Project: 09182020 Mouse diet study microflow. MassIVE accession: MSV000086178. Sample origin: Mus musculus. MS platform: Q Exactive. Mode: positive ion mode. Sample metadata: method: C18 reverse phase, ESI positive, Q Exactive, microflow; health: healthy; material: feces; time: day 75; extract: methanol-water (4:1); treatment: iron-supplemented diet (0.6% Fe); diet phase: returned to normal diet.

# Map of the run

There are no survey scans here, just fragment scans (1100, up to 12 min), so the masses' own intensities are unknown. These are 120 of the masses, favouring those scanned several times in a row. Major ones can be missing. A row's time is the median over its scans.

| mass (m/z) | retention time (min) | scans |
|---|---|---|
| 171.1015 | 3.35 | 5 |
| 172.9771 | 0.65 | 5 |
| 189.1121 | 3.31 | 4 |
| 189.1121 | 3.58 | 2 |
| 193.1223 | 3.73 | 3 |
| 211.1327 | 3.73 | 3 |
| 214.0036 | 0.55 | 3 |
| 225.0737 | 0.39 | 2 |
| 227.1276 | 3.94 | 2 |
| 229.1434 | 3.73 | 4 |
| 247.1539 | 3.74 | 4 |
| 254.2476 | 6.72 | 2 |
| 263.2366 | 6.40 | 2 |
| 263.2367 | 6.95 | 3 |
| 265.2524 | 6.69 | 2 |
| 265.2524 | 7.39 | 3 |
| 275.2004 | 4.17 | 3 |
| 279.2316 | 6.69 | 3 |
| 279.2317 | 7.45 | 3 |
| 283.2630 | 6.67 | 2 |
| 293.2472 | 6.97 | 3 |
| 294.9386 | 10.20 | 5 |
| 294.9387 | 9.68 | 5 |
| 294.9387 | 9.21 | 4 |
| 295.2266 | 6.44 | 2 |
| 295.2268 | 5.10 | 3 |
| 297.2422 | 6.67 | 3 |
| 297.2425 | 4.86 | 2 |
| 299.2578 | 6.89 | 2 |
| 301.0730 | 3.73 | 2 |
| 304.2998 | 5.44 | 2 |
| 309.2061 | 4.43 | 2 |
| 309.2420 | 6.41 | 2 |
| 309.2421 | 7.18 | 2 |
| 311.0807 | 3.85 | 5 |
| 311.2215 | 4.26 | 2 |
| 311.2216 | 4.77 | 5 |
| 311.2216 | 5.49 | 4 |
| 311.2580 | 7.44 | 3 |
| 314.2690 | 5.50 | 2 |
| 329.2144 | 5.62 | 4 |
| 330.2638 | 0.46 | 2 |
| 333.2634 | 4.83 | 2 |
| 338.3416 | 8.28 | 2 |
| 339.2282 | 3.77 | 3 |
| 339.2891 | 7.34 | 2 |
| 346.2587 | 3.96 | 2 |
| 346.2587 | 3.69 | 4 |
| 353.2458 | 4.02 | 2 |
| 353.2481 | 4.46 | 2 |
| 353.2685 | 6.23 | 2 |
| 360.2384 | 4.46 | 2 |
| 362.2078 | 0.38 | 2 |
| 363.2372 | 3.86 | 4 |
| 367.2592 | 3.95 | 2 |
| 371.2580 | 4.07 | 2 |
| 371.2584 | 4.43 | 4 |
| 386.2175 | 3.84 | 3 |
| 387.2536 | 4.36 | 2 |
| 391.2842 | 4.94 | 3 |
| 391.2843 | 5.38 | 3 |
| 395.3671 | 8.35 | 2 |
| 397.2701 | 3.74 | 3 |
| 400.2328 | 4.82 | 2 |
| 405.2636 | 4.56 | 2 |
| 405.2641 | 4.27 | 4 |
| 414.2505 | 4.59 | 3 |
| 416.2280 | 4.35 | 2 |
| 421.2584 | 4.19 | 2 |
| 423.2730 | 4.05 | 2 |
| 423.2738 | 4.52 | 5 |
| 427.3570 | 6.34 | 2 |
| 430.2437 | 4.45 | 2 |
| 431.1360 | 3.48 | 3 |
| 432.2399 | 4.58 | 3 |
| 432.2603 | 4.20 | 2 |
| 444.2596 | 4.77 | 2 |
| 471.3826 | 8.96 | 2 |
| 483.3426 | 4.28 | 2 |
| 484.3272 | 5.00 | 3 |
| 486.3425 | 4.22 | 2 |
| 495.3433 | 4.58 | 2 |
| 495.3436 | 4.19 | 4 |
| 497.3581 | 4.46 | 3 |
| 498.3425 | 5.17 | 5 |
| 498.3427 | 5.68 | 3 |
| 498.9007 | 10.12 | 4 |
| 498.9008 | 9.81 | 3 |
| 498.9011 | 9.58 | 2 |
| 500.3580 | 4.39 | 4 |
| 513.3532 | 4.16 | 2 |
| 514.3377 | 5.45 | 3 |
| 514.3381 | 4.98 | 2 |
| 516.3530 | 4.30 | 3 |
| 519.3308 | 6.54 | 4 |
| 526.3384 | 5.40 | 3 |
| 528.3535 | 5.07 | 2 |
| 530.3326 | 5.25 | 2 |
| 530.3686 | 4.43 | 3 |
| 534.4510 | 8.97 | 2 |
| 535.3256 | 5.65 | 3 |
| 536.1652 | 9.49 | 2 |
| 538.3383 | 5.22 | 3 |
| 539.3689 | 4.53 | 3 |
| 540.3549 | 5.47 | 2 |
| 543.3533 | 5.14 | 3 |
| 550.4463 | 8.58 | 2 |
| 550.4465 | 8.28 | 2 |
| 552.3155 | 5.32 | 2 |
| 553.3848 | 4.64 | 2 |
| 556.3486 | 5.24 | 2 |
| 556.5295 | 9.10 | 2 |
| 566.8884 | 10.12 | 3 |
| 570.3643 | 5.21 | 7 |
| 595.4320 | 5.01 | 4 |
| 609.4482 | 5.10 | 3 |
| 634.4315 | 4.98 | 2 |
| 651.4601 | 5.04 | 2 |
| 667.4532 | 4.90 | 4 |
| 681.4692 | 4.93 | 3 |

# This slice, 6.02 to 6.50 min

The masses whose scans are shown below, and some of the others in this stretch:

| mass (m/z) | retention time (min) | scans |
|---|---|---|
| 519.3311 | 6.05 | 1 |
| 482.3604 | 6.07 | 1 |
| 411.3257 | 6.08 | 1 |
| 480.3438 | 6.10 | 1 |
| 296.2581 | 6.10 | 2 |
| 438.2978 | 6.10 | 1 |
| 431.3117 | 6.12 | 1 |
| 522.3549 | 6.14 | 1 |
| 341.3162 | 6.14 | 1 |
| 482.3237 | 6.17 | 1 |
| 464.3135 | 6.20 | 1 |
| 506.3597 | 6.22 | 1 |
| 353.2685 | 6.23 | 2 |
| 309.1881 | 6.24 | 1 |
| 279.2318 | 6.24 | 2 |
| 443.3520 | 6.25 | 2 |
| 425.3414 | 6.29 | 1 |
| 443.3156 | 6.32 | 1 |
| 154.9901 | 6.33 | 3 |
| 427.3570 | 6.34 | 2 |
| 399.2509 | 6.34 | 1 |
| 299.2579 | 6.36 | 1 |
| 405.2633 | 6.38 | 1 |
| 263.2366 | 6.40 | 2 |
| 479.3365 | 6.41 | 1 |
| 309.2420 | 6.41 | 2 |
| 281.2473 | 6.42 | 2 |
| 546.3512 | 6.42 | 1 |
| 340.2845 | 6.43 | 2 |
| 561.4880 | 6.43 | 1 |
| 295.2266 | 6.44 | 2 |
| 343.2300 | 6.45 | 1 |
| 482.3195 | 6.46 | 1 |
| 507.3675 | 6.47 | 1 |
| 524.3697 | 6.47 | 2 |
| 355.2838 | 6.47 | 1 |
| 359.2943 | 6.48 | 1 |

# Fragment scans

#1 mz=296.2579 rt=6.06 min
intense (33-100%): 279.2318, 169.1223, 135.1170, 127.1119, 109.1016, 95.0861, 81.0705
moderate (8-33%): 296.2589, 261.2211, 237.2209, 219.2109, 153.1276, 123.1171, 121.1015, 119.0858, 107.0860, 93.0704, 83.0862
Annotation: The ion is C18H34NO2+. Likely class: Fatty Acyls.
Assigned peaks: 81.0705 C6H9+; 83.0862 C6H11+; 93.0704 C7H9+; 95.0861 C7H11+; 107.0860 C8H11+; 109.1016 C8H13+; 119.0858 C9H11+; 123.1171 C9H15+; 127.1119 C8H15O+; 153.1276 C10H17O+; 169.1223 C10H17O2+; 219.2109 C16H27+ (C2H7NO2 lost); 237.2209 C16H29O+ (C2H5NO lost); 261.2211 C18H29O+ (H2O + NH3 lost); 279.2318 C18H31O2+ (NH3 lost); 296.2589 precursor

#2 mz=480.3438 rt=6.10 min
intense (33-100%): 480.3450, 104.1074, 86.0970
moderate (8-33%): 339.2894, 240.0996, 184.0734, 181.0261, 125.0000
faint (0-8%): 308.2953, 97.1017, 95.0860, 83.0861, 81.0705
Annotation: C24H51NO6P+; most likely C24H50NO6P as [M+H]+. No structure assigned. Likely class: Glycerophospholipids.
Assigned peaks: 86.0970 C5H12N+; 104.1074 C5H14NO+; 125.0000 C2H6O4P+; 181.0261 C5H10O5P+; 184.0734 C5H15NO4P+; 240.0996 C8H19NO5P+; 339.2894 C21H39O3+; 480.3450 precursor

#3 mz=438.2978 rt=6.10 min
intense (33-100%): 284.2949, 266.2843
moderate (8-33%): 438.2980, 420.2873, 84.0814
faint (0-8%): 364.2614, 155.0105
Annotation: LPE O-16:1, C21H44NO6P, [M+H]+ (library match). Compound class: ether lysophosphatidylethanolamine.
Assigned peaks: 84.0814 C5H10N+; 155.0105 C3H8O5P+; 266.2843 C18H36N+; 284.2949 C18H38NO+; 364.2614 C18H39NO4P+ (C3H6O2 lost); 420.2873 C21H43NO5P+ (H2O lost); 438.2980 precursor

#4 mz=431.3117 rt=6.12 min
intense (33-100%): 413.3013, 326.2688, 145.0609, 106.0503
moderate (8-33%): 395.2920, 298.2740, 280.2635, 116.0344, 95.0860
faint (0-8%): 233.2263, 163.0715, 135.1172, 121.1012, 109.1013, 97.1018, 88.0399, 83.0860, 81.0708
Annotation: C22H43N2O6+; most likely C22H42N2O6 as [M+H]+. No structure assigned. Likely class: Carboxylic acids and derivatives.
Assigned peaks: 81.0708 C6H9+; 83.0860 C6H11+; 88.0399 C3H6NO2+; 95.0860 C7H11+; 97.1018 C7H13+; 106.0503 C3H8NO3+; 109.1013 C8H13+; 116.0344 C4H6NO3+; 145.0609 C5H9N2O3+; 163.0715 C5H11N2O4+; 233.2263 C17H29+; 280.2635 C18H34NO+; 298.2740 C18H36NO2+; 326.2688 C19H36NO3+; 395.2920 C22H39N2O4+ (2 H2O lost); 413.3013 C22H41N2O5+ (H2O lost)

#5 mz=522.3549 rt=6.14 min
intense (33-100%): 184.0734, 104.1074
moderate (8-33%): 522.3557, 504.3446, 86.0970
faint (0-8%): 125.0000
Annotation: Level 3: LPC 18:1 | C26H52NO7P | [M+H]+.
Assigned peaks: 86.0970 C5H12N+; 104.1074 C5H14NO+; 125.0000 C2H6O4P+; 184.0734 C5H15NO4P+; 504.3446 C26H51NO6P+ (H2O lost); 522.3557 precursor

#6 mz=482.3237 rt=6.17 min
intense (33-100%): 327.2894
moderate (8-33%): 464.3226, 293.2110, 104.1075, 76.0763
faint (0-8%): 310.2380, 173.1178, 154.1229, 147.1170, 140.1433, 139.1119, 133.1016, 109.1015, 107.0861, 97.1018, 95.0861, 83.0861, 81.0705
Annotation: C23H49NO7P+; most likely C23H48NO7P as [M+H]+. No structure assigned. Likely class: Glycerophospholipids.
Assigned peaks: 76.0763 C3H10NO+; 81.0705 C6H9+; 95.0861 C7H11+; 97.1018 C7H13+; 104.1075 C5H14NO+; 109.1015 C8H13+; 139.1119 C9H15O+; 173.1178 C9H17O3+; 327.2894 C20H39O3+
Possible structures for C23H48NO7P [M+H]+ (probability): CCCCCCCCCCCCCCCCC(=O)OCC(O)COP(=O)(O)OCCNC (in silico): 0.17; other: 0.83

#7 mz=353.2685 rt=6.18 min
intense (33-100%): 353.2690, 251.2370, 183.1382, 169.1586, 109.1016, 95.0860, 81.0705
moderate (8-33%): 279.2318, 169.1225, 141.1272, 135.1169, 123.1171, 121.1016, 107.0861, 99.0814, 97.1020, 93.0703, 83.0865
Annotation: The ion is C21H37O4+.
Assigned peaks: 81.0705 C6H9+; 83.0865 C6H11+; 93.0703 C7H9+; 95.0860 C7H11+; 97.1020 C7H13+; 99.0814 C6H11O+; 107.0861 C8H11+; 109.1016 C8H13+; 123.1171 C9H15+; 141.1272 C9H17O+; 169.1225 C10H17O2+; 169.1586 C11H21O+; 183.1382 C11H19O2+; 251.2370 C17H31O+; 279.2318 C18H31O2+ (C3H6O2 lost); 353.2690 precursor

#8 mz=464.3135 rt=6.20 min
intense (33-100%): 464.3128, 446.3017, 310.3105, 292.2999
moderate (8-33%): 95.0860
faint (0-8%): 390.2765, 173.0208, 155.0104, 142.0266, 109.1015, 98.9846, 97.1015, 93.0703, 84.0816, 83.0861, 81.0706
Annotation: C23H47NO6P+; most likely C23H46NO6P as [M+H]+. No structure assigned. Likely class: Glycerophospholipids.
Assigned peaks: 81.0706 C6H9+; 84.0816 C5H10N+; 95.0860 C7H11+; 98.9846 H4O4P+; 109.1015 C8H13+; 155.0104 C3H8O5P+; 292.2999 C20H38N+; 310.3105 C20H40NO+; 390.2765 C20H41NO4P+ (C3H6O2 lost); 464.3128 precursor
Possible structures for C23H46NO6P [M+H]+ (probability): CCCCCC=CCC=CCCCCCCCCNCCOP(=O)(O)OCC(O)CO (in silico): 0.13; other: 0.87

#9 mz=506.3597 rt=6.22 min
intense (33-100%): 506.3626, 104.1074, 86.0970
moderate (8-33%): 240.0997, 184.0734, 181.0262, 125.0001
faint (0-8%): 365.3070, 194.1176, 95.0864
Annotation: Lipid LPC O-18:2 (C26H52NO6P, [M+H]+); chains and positions are not fixed.
Assigned peaks: 86.0970 C5H12N+; 104.1074 C5H14NO+; 125.0001 C2H6O4P+; 181.0262 C5H10O5P+; 184.0734 C5H15NO4P+; 240.0997 C8H19NO5P+; 506.3626 precursor

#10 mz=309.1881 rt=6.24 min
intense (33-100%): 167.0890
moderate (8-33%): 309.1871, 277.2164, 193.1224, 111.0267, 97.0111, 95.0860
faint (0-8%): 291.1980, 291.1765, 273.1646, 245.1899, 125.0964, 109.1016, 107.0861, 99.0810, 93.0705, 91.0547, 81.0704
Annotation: Best ion formula, uncertain: C18H29O2S+.
Assigned peaks: 81.0704 C6H9+; 95.0860 C7H11+; 97.0111 C5H5S+; 99.0810 C6H11O+; 107.0861 C8H11+; 111.0267 C6H7S+; 167.0890 C10H15S+; 193.1224 C12H17O2+; 245.1899 C17H25O+ (CH4OS lost); 277.2164 C18H29O2+ (S lost); 309.1871 precursor

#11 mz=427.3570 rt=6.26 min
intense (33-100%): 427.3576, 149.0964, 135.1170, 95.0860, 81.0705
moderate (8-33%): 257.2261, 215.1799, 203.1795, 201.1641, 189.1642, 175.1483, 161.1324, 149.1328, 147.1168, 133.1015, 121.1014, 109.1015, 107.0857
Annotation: The ion is C29H47O2+. Likely class: Steroids and steroid derivatives.
Assigned peaks: 81.0705 C6H9+; 95.0860 C7H11+; 107.0857 C8H11+; 109.1015 C8H13+; 147.1168 C11H15+; 149.0964 C10H13O+; 149.1328 C11H17+; 161.1324 C12H17+; 175.1483 C13H19+; 189.1642 C14H21+; 201.1641 C15H21+; 203.1795 C15H23+; 215.1799 C16H23+; 257.2261 C19H29+; 427.3576 precursor

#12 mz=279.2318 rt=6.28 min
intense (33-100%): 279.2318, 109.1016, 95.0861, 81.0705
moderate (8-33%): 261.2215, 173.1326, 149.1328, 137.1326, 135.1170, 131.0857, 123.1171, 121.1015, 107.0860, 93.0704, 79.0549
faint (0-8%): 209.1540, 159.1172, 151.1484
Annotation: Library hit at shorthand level: FA 18:3 | C18H30O2 | [M+H]+. Class: fatty acid.
Assigned peaks: 79.0549 C6H7+; 81.0705 C6H9+; 93.0704 C7H9+; 95.0861 C7H11+; 107.0860 C8H11+; 109.1016 C8H13+; 123.1171 C9H15+; 131.0857 C10H11+; 137.1326 C10H17+; 149.1328 C11H17+; 151.1484 C11H19+; 209.1540 C13H21O2+ (C5H10 lost); 261.2215 C18H29O+ (H2O lost); 279.2318 precursor

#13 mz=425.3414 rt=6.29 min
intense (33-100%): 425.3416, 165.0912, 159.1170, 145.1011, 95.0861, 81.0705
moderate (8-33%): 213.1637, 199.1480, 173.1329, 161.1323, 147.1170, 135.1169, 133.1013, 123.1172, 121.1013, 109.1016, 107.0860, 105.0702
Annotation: The ion is C29H45O2+. Likely class: Steroids and steroid derivatives.
Assigned peaks: 81.0705 C6H9+; 95.0861 C7H11+; 105.0702 C8H9+; 107.0860 C8H11+; 109.1016 C8H13+; 123.1172 C9H15+; 145.1011 C11H13+; 147.1170 C11H15+; 159.1170 C12H15+; 161.1323 C12H17+; 165.0912 C10H13O2+; 173.1329 C13H17+; 199.1480 C15H19+; 213.1637 C16H21+; 425.3416 precursor

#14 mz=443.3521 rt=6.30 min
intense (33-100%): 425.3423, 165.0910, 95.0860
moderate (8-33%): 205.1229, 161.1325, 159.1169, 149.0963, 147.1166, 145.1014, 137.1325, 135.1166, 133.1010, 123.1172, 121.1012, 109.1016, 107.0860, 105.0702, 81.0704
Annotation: The ion is C29H47O3+. Likely class: Steroids and steroid derivatives.
Assigned peaks: 81.0704 C6H9+; 95.0860 C7H11+; 105.0702 C8H9+; 107.0860 C8H11+; 109.1016 C8H13+; 123.1172 C9H15+; 137.1325 C10H17+; 145.1014 C11H13+; 147.1166 C11H15+; 149.0963 C10H13O+; 159.1169 C12H15+; 161.1325 C12H17+; 165.0910 C10H13O2+; 205.1229 C13H17O2+; 425.3423 C29H45O2+ (H2O lost)

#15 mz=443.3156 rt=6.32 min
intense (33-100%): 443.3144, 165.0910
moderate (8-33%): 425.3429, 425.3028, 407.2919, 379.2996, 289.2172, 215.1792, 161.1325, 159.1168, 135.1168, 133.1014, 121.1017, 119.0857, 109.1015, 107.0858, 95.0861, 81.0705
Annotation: The ion is C28H43O4+.
Assigned peaks: 81.0705 C6H9+; 95.0861 C7H11+; 107.0858 C8H11+; 109.1015 C8H13+; 119.0857 C9H11+; 159.1168 C12H15+; 161.1325 C12H17+; 165.0910 C10H13O2+; 215.1792 C16H23+; 289.2172 C19H29O2+; 379.2996 C27H39O+ (CH2O2 + H2O lost); 443.3144 precursor

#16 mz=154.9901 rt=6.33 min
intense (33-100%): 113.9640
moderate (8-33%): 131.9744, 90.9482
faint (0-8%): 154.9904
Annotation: Reads as inorganic or metal-containing ion.

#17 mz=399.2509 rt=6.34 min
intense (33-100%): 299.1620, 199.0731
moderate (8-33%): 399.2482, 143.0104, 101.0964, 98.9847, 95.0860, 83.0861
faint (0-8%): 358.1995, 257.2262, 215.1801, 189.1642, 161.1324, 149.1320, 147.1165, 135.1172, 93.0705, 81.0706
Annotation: Formula C18H39O7P, ion [M+H]+. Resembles Tri(butoxyethyl)phosphate (CCCCOCCOP(=O)(OCCOCCCC)OCCOCCCC) but not peak for peak; possibly an isomer. (Organic acids and derivatives / Organic phosphoric acids and derivatives).
Assigned peaks: 83.0861 C6H11+; 98.9847 H4O4P+; 101.0964 C6H13O+; 143.0104 C2H8O5P+; 199.0731 C6H16O5P+; 299.1620 C12H28O6P+; 399.2482 precursor

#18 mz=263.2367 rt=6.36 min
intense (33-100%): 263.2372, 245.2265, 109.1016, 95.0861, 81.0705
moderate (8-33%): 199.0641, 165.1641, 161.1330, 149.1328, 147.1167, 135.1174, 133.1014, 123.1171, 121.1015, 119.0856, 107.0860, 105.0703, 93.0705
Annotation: The ion is C18H31O+. Likely class: Fatty Acyls.
Assigned peaks: 81.0705 C6H9+; 93.0705 C7H9+; 95.0861 C7H11+; 105.0703 C8H9+; 107.0860 C8H11+; 109.1016 C8H13+; 119.0856 C9H11+; 123.1171 C9H15+; 147.1167 C11H15+; 149.1328 C11H17+; 161.1330 C12H17+; 165.1641 C12H21+ (C6H10O lost); 245.2265 C18H29+ (H2O lost); 263.2372 precursor

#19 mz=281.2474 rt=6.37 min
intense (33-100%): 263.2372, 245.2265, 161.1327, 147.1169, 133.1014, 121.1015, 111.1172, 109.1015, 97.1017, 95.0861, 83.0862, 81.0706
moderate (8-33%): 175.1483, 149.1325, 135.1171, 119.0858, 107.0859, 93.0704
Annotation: The ion is C18H33O2+. Likely class: Fatty Acyls.
Assigned peaks: 81.0706 C6H9+; 83.0862 C6H11+; 93.0704 C7H9+; 95.0861 C7H11+; 97.1017 C7H13+; 107.0859 C8H11+; 109.1015 C8H13+; 111.1172 C8H15+; 119.0858 C9H11+; 147.1169 C11H15+; 149.1325 C11H17+; 245.2265 C18H29+ (2 H2O lost); 263.2372 C18H31O+ (H2O lost)

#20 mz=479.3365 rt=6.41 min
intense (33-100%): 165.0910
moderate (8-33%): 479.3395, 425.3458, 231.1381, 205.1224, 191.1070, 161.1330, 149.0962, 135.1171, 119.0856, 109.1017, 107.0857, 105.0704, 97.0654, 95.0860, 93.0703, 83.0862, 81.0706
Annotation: Best ion formula, uncertain: C28H47O6+. Another ion of the same compound would help confirm this.
Assigned peaks: 81.0706 C6H9+; 83.0862 C6H11+; 93.0703 C7H9+; 95.0860 C7H11+; 97.0654 C6H9O+; 105.0704 C8H9+; 107.0857 C8H11+; 109.1017 C8H13+; 119.0856 C9H11+; 149.0962 C10H13O+; 161.1330 C12H17+; 165.0910 C10H13O2+; 191.1070 C12H15O2+; 205.1224 C13H17O2+; 231.1381 C15H19O2+; 479.3395 precursor

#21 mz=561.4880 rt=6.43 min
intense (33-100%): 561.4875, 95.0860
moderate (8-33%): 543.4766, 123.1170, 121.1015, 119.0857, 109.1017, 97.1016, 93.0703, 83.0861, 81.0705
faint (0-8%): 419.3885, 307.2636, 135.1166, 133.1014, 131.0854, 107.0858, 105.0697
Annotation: The ion is C36H65O4+. Likely class: Fatty Acyls.
Assigned peaks: 81.0705 C6H9+; 83.0861 C6H11+; 93.0703 C7H9+; 95.0860 C7H11+; 97.1016 C7H13+; 105.0697 C8H9+; 107.0858 C8H11+; 109.1017 C8H13+; 119.0857 C9H11+; 123.1170 C9H15+; 131.0854 C10H11+; 307.2636 C20H35O2+; 419.3885 C28H51O2+; 561.4875 precursor

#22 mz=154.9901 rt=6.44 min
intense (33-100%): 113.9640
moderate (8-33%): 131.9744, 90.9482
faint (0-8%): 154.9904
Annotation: Reads as inorganic or metal-containing ion.

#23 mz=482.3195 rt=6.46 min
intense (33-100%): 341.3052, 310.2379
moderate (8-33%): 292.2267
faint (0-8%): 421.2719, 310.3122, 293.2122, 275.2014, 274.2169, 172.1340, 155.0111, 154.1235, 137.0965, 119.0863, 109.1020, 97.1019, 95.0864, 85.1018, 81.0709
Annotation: By mass alone: 109.1020 C8H13+, 97.1019 C7H13+.

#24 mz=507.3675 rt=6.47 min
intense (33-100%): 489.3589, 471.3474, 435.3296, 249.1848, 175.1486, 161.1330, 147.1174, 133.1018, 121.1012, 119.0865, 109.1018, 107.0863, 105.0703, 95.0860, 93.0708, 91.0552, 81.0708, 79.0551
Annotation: C30H51O6+; most likely C30H50O6 as [M+H]+. No structure assigned.
Assigned peaks: 79.0551 C6H7+; 81.0708 C6H9+; 91.0552 C7H7+; 93.0708 C7H9+; 95.0860 C7H11+; 105.0703 C8H9+; 107.0863 C8H11+; 109.1018 C8H13+; 119.0865 C9H11+; 147.1174 C11H15+; 161.1330 C12H17+; 175.1486 C13H19+; 249.1848 C16H25O2+; 471.3474 C30H47O4+ (2 H2O lost); 489.3589 C30H49O5+ (H2O lost)

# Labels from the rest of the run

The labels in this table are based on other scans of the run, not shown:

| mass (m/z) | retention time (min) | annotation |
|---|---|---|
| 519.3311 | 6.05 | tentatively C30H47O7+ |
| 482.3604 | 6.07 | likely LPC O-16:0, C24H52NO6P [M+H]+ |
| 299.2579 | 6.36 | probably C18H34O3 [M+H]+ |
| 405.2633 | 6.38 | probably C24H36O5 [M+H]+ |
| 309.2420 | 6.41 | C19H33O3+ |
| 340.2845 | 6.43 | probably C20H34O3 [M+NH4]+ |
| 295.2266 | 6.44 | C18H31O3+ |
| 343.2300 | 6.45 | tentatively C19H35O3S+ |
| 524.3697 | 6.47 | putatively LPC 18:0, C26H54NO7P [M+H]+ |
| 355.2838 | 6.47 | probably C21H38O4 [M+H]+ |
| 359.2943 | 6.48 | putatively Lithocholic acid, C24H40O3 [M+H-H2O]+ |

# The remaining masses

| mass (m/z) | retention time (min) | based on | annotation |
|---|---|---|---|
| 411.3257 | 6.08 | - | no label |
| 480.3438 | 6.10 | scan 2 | probably C24H50NO6P [M+H]+ |
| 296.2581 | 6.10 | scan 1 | C18H34NO2+ |
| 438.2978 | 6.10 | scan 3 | putatively LPE O-16:1, C21H44NO6P [M+H]+ |
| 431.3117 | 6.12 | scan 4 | probably C22H42N2O6 [M+H]+ |
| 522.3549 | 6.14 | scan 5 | LPC 18:1, C26H52NO7P [M+H]+ |
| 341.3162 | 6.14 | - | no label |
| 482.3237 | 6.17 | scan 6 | probably C23H48NO7P [M+H]+ |
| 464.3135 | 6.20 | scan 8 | probably C23H46NO6P [M+H]+ |
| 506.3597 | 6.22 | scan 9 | LPC O-18:2, C26H52NO6P [M+H]+ |
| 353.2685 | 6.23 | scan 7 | C21H37O4+ |
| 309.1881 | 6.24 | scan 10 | tentatively C18H29O2S+ |
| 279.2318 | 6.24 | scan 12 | putatively FA 18:3, C18H30O2 [M+H]+ |
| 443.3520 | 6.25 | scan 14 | C29H47O3+ |
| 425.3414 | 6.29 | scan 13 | C29H45O2+ |
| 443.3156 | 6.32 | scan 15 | C28H43O4+ |
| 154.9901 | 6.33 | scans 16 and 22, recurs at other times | probably an inorganic or metal-containing ion (perhaps background, or a peak's tail) |
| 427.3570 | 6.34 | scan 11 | C29H47O2+ |
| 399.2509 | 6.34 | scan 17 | tentatively Tri(butoxyethyl)phosphate or an isomer, C18H39O7P [M+H]+, usually a lab contaminant |
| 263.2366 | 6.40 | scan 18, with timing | probably [M+H-2H2O]+ of the molecule that gives 299.2579 (C18H34O3) |
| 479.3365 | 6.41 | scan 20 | tentatively C28H47O6+ |
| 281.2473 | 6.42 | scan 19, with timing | probably [M+H-H2O]+ of the molecule that gives 299.2579 (C18H34O3) |
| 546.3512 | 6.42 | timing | probably [M+Na]+ of the molecule that gives 524.3697 (putatively LPC 18:0) |
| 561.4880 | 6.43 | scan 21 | C36H65O4+ |
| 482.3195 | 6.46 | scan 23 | no label |
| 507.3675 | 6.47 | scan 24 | probably C30H50O6 [M+H]+ |

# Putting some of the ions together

- At 6.36 min, 3 masses probably come from one molecule, C18H34O3: 299.2579 [M+H]+, 281.2473 [M+H-H2O]+ and 263.2366 [M+H-2H2O]+.
- At 6.47 min, 2 masses probably come from one molecule, putatively LPC 18:0 (C26H54NO7P): 524.3697 [M+H]+ and 546.3512 [M+Na]+.